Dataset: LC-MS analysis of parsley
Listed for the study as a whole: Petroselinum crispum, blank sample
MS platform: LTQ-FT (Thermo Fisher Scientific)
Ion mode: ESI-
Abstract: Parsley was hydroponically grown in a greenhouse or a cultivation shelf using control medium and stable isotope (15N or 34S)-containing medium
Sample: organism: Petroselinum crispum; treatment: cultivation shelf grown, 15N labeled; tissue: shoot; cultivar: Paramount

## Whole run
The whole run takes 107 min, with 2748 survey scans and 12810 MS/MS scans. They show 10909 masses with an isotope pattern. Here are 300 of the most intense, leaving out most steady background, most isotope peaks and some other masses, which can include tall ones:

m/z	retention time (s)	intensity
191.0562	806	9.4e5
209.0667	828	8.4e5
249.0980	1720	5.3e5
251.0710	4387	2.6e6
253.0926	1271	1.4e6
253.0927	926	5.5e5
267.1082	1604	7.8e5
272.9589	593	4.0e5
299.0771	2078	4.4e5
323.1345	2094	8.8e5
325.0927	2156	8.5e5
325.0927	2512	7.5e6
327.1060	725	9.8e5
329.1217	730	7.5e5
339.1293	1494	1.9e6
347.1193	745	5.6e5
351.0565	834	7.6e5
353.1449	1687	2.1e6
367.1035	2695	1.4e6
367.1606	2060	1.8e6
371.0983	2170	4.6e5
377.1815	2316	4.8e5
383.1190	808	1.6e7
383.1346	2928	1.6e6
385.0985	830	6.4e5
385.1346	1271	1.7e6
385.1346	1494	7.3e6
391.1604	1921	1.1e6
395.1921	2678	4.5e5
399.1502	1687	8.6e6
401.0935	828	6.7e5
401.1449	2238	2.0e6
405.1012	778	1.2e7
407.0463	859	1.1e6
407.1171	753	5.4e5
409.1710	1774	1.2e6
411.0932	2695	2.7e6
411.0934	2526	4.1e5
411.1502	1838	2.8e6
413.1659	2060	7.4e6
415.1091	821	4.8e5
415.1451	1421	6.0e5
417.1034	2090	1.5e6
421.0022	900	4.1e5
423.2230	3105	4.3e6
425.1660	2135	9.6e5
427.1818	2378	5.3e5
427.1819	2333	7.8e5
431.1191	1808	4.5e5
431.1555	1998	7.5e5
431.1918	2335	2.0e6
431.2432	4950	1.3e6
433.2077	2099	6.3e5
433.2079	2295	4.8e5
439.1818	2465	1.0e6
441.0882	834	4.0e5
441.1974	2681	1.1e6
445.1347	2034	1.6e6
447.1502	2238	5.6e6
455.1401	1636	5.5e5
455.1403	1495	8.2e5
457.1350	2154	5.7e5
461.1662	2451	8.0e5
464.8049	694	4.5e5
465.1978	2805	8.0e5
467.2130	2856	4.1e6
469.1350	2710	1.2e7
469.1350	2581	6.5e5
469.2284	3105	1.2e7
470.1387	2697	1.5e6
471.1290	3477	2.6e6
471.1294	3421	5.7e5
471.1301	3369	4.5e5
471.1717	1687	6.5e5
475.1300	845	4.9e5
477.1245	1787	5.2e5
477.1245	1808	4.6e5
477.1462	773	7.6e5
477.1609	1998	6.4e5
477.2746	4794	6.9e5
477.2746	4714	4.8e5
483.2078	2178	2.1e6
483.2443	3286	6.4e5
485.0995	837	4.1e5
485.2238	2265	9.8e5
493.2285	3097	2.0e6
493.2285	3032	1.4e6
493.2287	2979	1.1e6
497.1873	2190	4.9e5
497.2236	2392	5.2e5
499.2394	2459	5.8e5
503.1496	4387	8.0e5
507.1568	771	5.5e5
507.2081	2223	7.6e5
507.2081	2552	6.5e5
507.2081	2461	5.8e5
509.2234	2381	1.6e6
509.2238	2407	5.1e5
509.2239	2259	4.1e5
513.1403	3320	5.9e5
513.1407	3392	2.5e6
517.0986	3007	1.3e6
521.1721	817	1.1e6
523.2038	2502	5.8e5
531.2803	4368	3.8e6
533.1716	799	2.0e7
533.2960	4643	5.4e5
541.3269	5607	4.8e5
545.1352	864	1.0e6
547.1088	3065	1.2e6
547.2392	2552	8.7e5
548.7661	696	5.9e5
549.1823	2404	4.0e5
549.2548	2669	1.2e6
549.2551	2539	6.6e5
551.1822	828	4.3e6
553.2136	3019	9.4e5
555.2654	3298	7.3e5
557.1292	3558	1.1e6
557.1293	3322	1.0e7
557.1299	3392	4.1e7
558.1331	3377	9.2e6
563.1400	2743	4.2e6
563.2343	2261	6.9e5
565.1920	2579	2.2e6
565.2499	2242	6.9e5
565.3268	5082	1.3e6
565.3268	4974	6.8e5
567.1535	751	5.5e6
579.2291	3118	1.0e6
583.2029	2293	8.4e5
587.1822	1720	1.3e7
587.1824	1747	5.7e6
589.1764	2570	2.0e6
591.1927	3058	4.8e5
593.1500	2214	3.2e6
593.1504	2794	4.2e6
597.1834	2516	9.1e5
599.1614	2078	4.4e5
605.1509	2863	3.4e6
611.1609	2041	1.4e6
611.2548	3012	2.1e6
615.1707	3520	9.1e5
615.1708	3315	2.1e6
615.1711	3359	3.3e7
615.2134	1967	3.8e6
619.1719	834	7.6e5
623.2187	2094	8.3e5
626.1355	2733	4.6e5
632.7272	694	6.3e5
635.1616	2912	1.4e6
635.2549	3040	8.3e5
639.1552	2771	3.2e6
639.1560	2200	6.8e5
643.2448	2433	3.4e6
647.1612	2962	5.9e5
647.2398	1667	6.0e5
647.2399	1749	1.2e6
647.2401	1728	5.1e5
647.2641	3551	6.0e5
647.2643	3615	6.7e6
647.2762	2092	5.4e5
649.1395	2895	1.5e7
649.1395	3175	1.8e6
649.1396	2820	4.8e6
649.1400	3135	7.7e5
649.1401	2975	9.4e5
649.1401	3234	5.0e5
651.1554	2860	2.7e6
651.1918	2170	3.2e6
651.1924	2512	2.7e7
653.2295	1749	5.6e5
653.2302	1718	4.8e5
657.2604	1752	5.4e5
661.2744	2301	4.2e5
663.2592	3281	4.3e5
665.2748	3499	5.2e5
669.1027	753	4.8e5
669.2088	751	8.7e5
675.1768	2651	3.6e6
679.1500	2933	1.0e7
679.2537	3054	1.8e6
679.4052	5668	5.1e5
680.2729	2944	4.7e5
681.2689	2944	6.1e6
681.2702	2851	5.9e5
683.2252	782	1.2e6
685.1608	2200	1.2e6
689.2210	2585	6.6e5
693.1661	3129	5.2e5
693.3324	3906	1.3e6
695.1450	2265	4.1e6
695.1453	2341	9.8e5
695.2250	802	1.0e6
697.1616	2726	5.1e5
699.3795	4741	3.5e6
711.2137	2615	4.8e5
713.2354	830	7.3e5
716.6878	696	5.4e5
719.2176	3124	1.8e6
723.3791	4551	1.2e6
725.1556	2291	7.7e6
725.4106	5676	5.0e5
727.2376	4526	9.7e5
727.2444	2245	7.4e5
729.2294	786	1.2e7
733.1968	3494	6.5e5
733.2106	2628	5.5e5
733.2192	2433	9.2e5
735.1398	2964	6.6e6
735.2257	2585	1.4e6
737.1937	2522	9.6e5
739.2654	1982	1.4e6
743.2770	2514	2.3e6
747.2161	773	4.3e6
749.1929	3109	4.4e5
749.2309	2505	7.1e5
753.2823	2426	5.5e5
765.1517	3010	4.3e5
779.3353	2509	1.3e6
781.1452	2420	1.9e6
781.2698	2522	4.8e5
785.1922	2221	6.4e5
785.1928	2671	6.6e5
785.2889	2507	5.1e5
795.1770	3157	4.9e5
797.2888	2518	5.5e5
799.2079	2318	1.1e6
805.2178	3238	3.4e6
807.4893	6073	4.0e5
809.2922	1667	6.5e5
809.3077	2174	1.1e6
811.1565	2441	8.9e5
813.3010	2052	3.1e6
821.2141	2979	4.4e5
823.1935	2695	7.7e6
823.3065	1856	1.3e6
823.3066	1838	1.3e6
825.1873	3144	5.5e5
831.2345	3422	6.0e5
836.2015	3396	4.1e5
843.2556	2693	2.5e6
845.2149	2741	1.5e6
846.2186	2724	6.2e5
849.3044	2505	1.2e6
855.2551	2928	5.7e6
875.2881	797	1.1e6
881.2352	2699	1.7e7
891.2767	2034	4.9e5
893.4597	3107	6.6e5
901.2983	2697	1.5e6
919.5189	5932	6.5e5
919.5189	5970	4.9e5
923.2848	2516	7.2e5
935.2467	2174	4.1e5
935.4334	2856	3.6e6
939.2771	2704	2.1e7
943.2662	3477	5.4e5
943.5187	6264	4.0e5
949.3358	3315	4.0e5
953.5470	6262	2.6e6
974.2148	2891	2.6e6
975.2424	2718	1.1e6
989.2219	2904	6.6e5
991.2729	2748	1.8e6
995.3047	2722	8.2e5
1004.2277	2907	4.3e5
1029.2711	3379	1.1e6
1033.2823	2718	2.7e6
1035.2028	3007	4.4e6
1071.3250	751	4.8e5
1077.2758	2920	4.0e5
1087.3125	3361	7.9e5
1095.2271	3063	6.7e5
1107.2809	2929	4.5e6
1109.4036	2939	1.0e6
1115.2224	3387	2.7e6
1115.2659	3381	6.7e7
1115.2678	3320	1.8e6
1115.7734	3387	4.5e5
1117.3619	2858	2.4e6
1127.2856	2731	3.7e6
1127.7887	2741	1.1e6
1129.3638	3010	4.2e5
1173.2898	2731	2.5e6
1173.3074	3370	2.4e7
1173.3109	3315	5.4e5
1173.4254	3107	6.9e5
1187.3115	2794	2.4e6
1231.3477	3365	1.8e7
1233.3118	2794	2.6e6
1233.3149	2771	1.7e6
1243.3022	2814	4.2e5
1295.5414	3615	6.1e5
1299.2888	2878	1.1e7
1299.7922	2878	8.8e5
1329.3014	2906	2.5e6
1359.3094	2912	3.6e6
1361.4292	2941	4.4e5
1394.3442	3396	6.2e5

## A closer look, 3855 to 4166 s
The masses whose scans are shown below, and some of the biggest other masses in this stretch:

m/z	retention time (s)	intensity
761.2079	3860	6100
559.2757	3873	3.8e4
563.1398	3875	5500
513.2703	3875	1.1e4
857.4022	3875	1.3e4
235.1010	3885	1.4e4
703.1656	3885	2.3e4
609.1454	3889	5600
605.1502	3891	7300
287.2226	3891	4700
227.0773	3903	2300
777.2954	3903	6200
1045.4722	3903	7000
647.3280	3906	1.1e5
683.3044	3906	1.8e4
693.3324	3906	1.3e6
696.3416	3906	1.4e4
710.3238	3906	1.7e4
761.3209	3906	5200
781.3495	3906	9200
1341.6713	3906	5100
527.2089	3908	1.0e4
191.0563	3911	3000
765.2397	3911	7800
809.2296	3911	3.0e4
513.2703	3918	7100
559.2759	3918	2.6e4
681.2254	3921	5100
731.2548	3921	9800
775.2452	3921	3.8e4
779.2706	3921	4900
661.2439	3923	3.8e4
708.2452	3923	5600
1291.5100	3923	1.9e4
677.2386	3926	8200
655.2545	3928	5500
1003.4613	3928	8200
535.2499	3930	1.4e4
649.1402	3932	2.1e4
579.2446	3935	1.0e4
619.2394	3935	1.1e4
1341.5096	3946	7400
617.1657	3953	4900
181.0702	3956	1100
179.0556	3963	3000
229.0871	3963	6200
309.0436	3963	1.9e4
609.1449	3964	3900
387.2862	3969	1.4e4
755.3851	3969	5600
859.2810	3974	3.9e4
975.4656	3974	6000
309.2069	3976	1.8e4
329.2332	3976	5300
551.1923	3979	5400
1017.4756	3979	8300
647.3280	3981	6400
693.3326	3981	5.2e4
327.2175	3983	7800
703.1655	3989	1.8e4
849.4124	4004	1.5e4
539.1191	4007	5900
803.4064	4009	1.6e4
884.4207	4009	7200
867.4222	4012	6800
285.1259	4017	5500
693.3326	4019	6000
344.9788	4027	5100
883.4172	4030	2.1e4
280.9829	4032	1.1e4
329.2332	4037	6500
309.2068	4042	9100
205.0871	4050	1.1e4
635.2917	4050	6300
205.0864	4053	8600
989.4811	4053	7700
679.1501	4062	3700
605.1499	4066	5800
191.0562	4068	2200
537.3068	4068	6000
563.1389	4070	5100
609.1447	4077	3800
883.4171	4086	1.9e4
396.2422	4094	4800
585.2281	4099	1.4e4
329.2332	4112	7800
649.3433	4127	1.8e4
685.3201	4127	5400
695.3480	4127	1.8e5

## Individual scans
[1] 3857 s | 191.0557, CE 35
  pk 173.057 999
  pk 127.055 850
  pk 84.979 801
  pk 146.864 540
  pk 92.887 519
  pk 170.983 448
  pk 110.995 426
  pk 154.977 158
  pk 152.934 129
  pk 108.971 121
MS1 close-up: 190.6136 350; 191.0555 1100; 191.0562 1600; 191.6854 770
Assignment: Best ion formula, uncertain: C7H11O6-. A better scan would help confirm this. Much of the strong signal is not assigned to this ion. The spectrum may be mixed.

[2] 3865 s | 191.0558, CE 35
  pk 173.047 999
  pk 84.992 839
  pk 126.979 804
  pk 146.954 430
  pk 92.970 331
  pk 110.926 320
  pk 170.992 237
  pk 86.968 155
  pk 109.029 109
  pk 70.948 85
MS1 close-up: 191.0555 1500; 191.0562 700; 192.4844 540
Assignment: C7H11O6-; most likely C7H12O6 as [M-H]-. No structure assigned. Much of the strong signal is not assigned to this ion.

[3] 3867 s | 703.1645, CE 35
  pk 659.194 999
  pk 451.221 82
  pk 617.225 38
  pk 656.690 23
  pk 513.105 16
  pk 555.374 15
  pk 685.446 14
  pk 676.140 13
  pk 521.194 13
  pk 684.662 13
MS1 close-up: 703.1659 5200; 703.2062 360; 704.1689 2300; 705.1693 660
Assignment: Tentative formulas, best first: C28H35N2O17S-, score 0.26.

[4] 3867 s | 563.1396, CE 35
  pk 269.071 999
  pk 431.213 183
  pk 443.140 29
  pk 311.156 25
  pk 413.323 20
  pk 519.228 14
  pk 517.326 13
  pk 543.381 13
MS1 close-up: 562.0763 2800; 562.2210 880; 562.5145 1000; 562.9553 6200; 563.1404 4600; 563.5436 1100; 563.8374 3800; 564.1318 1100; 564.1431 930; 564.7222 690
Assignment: Composition C26H27O14-; not identified further. A better scan would help confirm this. Much of the strong signal is not assigned to this ion. The spectrum may be mixed.

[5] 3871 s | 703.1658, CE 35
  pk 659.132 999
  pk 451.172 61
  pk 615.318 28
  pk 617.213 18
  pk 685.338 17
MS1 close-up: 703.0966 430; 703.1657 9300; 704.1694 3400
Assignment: Tentative formulas, best first: C28H35N2O17S-, score 0.10.

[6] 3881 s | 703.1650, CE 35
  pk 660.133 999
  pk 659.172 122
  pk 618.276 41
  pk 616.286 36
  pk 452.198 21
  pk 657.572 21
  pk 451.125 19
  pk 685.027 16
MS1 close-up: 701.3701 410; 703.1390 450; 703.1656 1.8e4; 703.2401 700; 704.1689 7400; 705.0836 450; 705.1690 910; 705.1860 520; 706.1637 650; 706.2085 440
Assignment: Ion C28H32FN2O18-; neutral C28H33FN2O18, RDBE 13; structure open.
Annotated peaks: 659.172 = C27H32FN2O16- (CO2 lost); 660.133 = C27H29FO18-•

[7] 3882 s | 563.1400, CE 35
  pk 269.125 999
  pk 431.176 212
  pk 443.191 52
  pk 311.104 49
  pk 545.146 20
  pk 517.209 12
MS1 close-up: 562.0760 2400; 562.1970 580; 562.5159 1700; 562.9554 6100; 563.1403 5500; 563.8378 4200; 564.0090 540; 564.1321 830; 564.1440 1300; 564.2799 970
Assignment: Best ion formula, uncertain: C26H27O14-. A better scan would help confirm this. The spectrum may be mixed.

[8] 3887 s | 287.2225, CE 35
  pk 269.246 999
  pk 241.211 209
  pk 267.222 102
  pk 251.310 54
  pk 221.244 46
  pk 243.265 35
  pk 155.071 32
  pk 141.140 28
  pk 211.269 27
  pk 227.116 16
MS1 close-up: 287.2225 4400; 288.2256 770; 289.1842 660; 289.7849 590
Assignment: Best ion formula, uncertain: C16H31O4-. Much of the strong signal is not assigned to this ion.

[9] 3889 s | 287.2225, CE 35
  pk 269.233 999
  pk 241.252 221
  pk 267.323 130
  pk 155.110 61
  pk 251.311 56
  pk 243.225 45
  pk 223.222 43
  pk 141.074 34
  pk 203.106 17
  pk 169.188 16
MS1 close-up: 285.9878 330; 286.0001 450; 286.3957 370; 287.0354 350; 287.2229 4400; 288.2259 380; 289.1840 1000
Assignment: Best ion formula, uncertain: C16H31O4-. A better scan would help confirm this. Much of the strong signal is not assigned to this ion.

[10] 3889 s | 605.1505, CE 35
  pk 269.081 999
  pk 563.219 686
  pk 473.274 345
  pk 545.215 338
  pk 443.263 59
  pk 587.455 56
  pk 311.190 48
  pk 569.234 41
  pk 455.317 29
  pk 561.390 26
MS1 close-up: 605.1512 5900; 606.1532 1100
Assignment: Best ion formula, uncertain: C28H29O15-. A better scan would help confirm this. Much of the strong signal is not assigned to this ion.

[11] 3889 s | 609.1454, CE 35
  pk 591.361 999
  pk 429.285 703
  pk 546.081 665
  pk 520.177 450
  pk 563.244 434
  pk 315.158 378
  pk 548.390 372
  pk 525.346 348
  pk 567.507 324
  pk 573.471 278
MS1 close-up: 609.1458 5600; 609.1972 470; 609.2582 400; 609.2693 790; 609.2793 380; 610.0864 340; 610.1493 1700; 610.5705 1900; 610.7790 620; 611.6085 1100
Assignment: Composition C27H29O16-; not identified further. This ion alone may not settle the call. Much of the strong signal is not assigned to this ion.

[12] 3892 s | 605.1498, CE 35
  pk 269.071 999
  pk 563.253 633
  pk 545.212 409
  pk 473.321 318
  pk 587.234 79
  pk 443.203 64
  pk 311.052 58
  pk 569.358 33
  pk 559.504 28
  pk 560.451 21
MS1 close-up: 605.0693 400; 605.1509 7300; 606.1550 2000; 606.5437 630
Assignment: Best ion formula, uncertain: C28H29O15-. A better scan would help confirm this. Much of the strong signal is not assigned to this ion.

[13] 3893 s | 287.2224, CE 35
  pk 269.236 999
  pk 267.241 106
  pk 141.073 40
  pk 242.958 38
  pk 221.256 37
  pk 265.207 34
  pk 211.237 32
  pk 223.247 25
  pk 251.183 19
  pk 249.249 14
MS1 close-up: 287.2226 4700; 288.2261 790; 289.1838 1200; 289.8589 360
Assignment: Best ion formula, uncertain: C16H31O4-. Much of the strong signal is not assigned to this ion.

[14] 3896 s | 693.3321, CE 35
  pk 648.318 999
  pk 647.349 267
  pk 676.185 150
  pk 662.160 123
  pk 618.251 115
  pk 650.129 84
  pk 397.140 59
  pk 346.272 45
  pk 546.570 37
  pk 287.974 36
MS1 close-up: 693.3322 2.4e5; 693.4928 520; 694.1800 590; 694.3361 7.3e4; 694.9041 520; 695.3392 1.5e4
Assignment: Tentative formulas, best first: C40H48F3N2O3S-, score 0.14.

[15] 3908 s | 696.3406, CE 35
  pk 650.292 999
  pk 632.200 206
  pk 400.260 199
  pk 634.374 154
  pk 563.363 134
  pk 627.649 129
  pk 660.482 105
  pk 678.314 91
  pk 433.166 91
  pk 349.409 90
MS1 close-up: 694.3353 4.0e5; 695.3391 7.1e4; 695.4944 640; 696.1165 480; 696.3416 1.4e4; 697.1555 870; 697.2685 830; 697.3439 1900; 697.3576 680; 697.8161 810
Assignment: Tentative formulas, best first: C42H48F2N3O2S-, score 0.14.

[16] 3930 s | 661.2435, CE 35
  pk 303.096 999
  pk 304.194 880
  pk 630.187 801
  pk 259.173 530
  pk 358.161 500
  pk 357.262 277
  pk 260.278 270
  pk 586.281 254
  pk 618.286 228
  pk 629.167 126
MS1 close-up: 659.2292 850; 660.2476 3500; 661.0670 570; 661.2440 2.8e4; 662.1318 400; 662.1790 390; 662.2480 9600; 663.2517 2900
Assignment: Tentative formulas, best first: C32H41N2O11S-, score 0.16.

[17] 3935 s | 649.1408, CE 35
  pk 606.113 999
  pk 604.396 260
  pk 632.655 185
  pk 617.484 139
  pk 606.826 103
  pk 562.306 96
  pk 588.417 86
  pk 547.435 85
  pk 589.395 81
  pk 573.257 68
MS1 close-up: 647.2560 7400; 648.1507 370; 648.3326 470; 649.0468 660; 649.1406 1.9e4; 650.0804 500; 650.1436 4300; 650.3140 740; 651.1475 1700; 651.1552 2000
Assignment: Tentative formulas, best first: C21H35N2O17P2-, score 0.17.

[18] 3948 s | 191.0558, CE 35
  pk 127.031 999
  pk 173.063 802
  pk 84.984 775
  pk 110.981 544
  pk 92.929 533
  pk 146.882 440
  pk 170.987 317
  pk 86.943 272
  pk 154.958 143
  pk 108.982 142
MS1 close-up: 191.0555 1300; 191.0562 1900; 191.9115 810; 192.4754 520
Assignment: Best ion formula, uncertain: C7H11O6-. Much of the strong signal is not assigned to this ion.

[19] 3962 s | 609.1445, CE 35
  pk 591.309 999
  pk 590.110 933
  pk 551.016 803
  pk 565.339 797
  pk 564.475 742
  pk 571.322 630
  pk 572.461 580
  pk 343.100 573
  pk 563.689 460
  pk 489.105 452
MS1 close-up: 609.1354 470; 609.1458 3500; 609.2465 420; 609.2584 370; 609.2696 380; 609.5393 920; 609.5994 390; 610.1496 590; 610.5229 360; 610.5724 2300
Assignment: Best ion formula, uncertain: C27H29O16-. A better scan would help confirm this. Much of the strong signal is not assigned to this ion.

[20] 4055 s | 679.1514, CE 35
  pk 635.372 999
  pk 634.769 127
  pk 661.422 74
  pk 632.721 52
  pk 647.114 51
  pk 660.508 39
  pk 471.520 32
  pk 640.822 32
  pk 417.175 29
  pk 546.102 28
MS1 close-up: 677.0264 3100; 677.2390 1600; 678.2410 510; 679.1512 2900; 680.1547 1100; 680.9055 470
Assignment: Best ion formula, uncertain: C30H31O18-. Much of the strong signal is not assigned to this ion.

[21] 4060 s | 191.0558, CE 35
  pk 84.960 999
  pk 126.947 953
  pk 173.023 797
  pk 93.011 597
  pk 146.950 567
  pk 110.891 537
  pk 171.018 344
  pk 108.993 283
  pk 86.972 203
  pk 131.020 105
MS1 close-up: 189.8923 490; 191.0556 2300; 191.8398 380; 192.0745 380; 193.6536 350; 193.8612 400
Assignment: Best ion formula, uncertain: C7H11O6-. Much of the strong signal is not assigned to this ion.

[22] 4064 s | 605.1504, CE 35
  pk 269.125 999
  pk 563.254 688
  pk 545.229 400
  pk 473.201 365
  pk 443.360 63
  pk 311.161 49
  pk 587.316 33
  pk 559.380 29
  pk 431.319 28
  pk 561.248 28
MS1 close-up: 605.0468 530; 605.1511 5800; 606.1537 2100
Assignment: Best ion formula, uncertain: C28H29O15-. A better scan would help confirm this. Much of the strong signal is not assigned to this ion.

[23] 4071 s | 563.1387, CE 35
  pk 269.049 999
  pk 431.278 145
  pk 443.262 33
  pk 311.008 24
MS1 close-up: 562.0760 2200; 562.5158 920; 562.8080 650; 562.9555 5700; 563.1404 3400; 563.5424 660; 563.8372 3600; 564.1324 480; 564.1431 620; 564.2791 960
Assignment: Composition C26H27O14-; not identified further. A better scan would help confirm this. Much of the strong signal is not assigned to this ion. The spectrum may be mixed.

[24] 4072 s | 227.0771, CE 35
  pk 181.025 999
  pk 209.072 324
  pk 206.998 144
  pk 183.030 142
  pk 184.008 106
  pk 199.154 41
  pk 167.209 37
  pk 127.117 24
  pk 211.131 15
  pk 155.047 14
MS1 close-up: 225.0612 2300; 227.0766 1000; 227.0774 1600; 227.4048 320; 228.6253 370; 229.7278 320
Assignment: Best ion formula, uncertain: C7H15O8-. This ion alone may not settle the call. Much of the strong signal is not assigned to this ion.

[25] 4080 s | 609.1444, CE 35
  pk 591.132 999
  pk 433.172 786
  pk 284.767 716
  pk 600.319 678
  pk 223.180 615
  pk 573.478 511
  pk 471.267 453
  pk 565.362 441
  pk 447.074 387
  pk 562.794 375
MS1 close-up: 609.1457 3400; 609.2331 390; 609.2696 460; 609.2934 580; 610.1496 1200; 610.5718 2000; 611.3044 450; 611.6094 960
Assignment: Best ion formula, uncertain: C27H29O16-. This ion alone may not settle the call. Much of the strong signal is not assigned to this ion.

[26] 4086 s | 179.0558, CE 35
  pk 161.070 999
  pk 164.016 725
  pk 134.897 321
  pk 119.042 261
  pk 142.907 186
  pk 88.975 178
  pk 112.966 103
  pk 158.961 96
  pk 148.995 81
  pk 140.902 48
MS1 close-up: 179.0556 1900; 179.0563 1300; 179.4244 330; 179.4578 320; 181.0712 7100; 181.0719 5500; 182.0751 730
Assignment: Composition C6H11O6-; not identified further. A better scan would help confirm this. Much of the strong signal is not assigned to this ion. The spectrum may be mixed.

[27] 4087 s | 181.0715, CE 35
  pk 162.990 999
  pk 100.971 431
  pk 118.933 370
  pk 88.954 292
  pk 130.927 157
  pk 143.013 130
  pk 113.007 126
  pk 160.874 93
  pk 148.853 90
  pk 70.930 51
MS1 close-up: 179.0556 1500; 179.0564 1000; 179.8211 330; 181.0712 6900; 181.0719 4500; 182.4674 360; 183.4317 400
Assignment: Composition C6H13O6-; not identified further. A better scan would help confirm this. Much of the strong signal is not assigned to this ion.

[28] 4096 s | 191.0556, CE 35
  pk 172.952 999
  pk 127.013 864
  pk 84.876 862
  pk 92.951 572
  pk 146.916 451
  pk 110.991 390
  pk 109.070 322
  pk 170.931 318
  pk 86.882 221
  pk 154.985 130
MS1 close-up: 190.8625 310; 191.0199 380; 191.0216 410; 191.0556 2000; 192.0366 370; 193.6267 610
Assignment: Best ion formula, uncertain: C7H11O6-. A better scan would help confirm this. Much of the strong signal is not assigned to this ion.

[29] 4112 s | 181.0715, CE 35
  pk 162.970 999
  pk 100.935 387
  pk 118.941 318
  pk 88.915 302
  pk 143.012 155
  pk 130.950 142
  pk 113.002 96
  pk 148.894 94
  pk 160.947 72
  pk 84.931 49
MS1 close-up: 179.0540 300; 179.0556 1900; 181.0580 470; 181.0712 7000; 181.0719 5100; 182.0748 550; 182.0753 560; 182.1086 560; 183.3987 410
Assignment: Best ion formula, uncertain: C6H13O6-. A better scan would help confirm this. Much of the strong signal is not assigned to this ion.

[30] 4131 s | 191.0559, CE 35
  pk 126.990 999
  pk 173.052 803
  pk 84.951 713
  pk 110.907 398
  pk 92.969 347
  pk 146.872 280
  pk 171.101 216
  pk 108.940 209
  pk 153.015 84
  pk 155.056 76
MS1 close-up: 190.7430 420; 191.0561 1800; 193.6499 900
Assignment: Best ion formula, uncertain: C7H11O6-. Much of the strong signal is not assigned to this ion.

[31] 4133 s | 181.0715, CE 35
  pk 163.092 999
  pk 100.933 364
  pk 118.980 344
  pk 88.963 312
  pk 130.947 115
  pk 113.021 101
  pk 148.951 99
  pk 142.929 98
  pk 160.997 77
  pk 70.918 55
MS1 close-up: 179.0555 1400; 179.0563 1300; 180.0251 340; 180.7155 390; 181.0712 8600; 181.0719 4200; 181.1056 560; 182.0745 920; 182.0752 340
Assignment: Best ion formula, uncertain: C6H13O6-. A better scan would help confirm this. Much of the strong signal is not assigned to this ion.

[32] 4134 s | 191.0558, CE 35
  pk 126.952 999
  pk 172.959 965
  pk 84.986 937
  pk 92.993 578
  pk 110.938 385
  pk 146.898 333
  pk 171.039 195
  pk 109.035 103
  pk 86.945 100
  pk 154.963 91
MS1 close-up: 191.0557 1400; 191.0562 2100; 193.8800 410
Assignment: Best ion formula, uncertain: C7H11O6-. Much of the strong signal is not assigned to this ion.

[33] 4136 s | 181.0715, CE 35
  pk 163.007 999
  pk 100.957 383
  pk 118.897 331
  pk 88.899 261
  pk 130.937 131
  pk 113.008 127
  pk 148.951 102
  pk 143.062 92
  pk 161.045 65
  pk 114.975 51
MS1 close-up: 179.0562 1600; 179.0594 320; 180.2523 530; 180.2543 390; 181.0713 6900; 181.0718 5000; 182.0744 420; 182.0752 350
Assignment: Best ion formula, uncertain: C6H13O6-. Much of the strong signal is not assigned to this ion.

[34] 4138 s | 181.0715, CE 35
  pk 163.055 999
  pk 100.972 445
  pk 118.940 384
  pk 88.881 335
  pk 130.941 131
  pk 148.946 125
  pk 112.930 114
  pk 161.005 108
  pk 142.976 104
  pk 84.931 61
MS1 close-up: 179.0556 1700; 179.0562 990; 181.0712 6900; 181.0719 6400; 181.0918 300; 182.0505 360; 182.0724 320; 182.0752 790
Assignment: Best ion formula, uncertain: C6H13O6-. A better scan would help confirm this. Much of the strong signal is not assigned to this ion. The spectrum may be mixed.

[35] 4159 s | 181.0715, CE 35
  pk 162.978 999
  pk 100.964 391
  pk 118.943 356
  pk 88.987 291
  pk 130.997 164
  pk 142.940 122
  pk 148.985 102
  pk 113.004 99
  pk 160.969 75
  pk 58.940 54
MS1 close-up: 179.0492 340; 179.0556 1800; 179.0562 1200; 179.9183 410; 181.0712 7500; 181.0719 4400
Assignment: Best ion formula, uncertain: C6H13O6-. A better scan would help confirm this. Much of the strong signal is not assigned to this ion.

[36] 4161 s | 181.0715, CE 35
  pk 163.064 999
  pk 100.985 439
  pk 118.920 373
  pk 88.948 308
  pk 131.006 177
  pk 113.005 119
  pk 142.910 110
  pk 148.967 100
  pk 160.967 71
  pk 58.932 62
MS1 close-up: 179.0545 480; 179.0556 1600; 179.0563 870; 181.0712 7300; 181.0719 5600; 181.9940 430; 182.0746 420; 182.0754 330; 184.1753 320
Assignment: Best ion formula, uncertain: C6H13O6-. Much of the strong signal is not assigned to this ion.

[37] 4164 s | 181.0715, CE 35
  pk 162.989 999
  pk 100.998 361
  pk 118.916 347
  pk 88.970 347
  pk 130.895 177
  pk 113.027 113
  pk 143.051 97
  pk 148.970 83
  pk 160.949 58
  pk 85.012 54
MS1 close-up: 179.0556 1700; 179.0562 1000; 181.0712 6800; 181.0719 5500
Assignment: Best ion formula, uncertain: C6H13O6-. A better scan would help confirm this. Much of the strong signal is not assigned to this ion.

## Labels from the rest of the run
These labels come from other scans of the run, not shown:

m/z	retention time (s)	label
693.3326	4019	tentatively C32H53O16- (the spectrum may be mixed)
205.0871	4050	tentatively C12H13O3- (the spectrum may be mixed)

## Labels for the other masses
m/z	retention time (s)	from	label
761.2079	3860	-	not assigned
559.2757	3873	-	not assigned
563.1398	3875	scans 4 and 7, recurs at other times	probably C26H27O14- (the spectrum may be mixed) (perhaps background, or a peak's tail)
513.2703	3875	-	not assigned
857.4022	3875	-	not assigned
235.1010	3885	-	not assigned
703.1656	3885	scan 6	C28H32FN2O18-
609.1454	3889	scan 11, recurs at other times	probably C27H29O16- (the spectrum may be mixed) (perhaps background, or a peak's tail)
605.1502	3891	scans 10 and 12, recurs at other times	tentatively C28H29O15- (the spectrum may be mixed) (perhaps background, or a peak's tail)
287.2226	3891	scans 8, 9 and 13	tentatively C16H31O4- (the spectrum may be mixed)
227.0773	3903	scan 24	tentatively C7H15O8- (the spectrum may be mixed)
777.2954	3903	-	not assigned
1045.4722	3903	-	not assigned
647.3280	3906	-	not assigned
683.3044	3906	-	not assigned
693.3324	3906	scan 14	not assigned
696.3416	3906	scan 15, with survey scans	probably an isotope peak of 693.3324
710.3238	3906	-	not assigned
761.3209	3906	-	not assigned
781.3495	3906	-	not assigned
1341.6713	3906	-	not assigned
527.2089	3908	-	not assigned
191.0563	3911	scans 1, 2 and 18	probably C7H12O6 [M-H]- (the spectrum may be mixed)
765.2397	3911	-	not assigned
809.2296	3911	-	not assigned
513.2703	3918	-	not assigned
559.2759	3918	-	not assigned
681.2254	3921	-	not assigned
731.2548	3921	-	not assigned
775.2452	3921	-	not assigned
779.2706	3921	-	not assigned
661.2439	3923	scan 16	not assigned
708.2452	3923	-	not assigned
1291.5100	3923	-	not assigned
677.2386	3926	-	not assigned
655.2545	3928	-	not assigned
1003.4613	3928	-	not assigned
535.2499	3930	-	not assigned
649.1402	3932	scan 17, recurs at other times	not assigned (perhaps background, or a peak's tail)
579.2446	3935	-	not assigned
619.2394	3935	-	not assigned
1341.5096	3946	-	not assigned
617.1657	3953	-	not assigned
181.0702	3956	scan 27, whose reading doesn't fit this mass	not assigned
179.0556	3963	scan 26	probably C6H11O6- (the spectrum may be mixed)
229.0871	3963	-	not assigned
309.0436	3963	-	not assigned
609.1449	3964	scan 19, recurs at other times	tentatively C27H29O16- (the spectrum may be mixed) (perhaps background, or a peak's tail)
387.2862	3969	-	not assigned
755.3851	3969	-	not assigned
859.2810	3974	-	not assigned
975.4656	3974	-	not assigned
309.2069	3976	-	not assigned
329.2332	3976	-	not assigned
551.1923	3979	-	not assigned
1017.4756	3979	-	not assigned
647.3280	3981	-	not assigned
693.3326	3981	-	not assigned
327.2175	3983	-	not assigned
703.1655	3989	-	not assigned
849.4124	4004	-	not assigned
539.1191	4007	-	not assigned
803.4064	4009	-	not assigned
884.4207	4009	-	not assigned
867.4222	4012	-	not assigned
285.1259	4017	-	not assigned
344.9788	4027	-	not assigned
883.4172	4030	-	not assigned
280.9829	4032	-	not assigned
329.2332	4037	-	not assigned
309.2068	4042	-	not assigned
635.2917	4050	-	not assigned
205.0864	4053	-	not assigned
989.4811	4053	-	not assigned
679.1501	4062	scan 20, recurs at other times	tentatively C30H31O18- (the spectrum may be mixed) (perhaps background, or a peak's tail)
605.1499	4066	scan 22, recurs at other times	tentatively C28H29O15- (the spectrum may be mixed) (perhaps background, or a peak's tail)
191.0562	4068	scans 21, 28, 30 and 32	tentatively C7H11O6- (the spectrum may be mixed)
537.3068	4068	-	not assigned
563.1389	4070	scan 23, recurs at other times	probably C26H27O14- (the spectrum may be mixed) (perhaps background, or a peak's tail)
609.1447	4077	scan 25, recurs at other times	tentatively C27H29O16- (the spectrum may be mixed) (perhaps background, or a peak's tail)
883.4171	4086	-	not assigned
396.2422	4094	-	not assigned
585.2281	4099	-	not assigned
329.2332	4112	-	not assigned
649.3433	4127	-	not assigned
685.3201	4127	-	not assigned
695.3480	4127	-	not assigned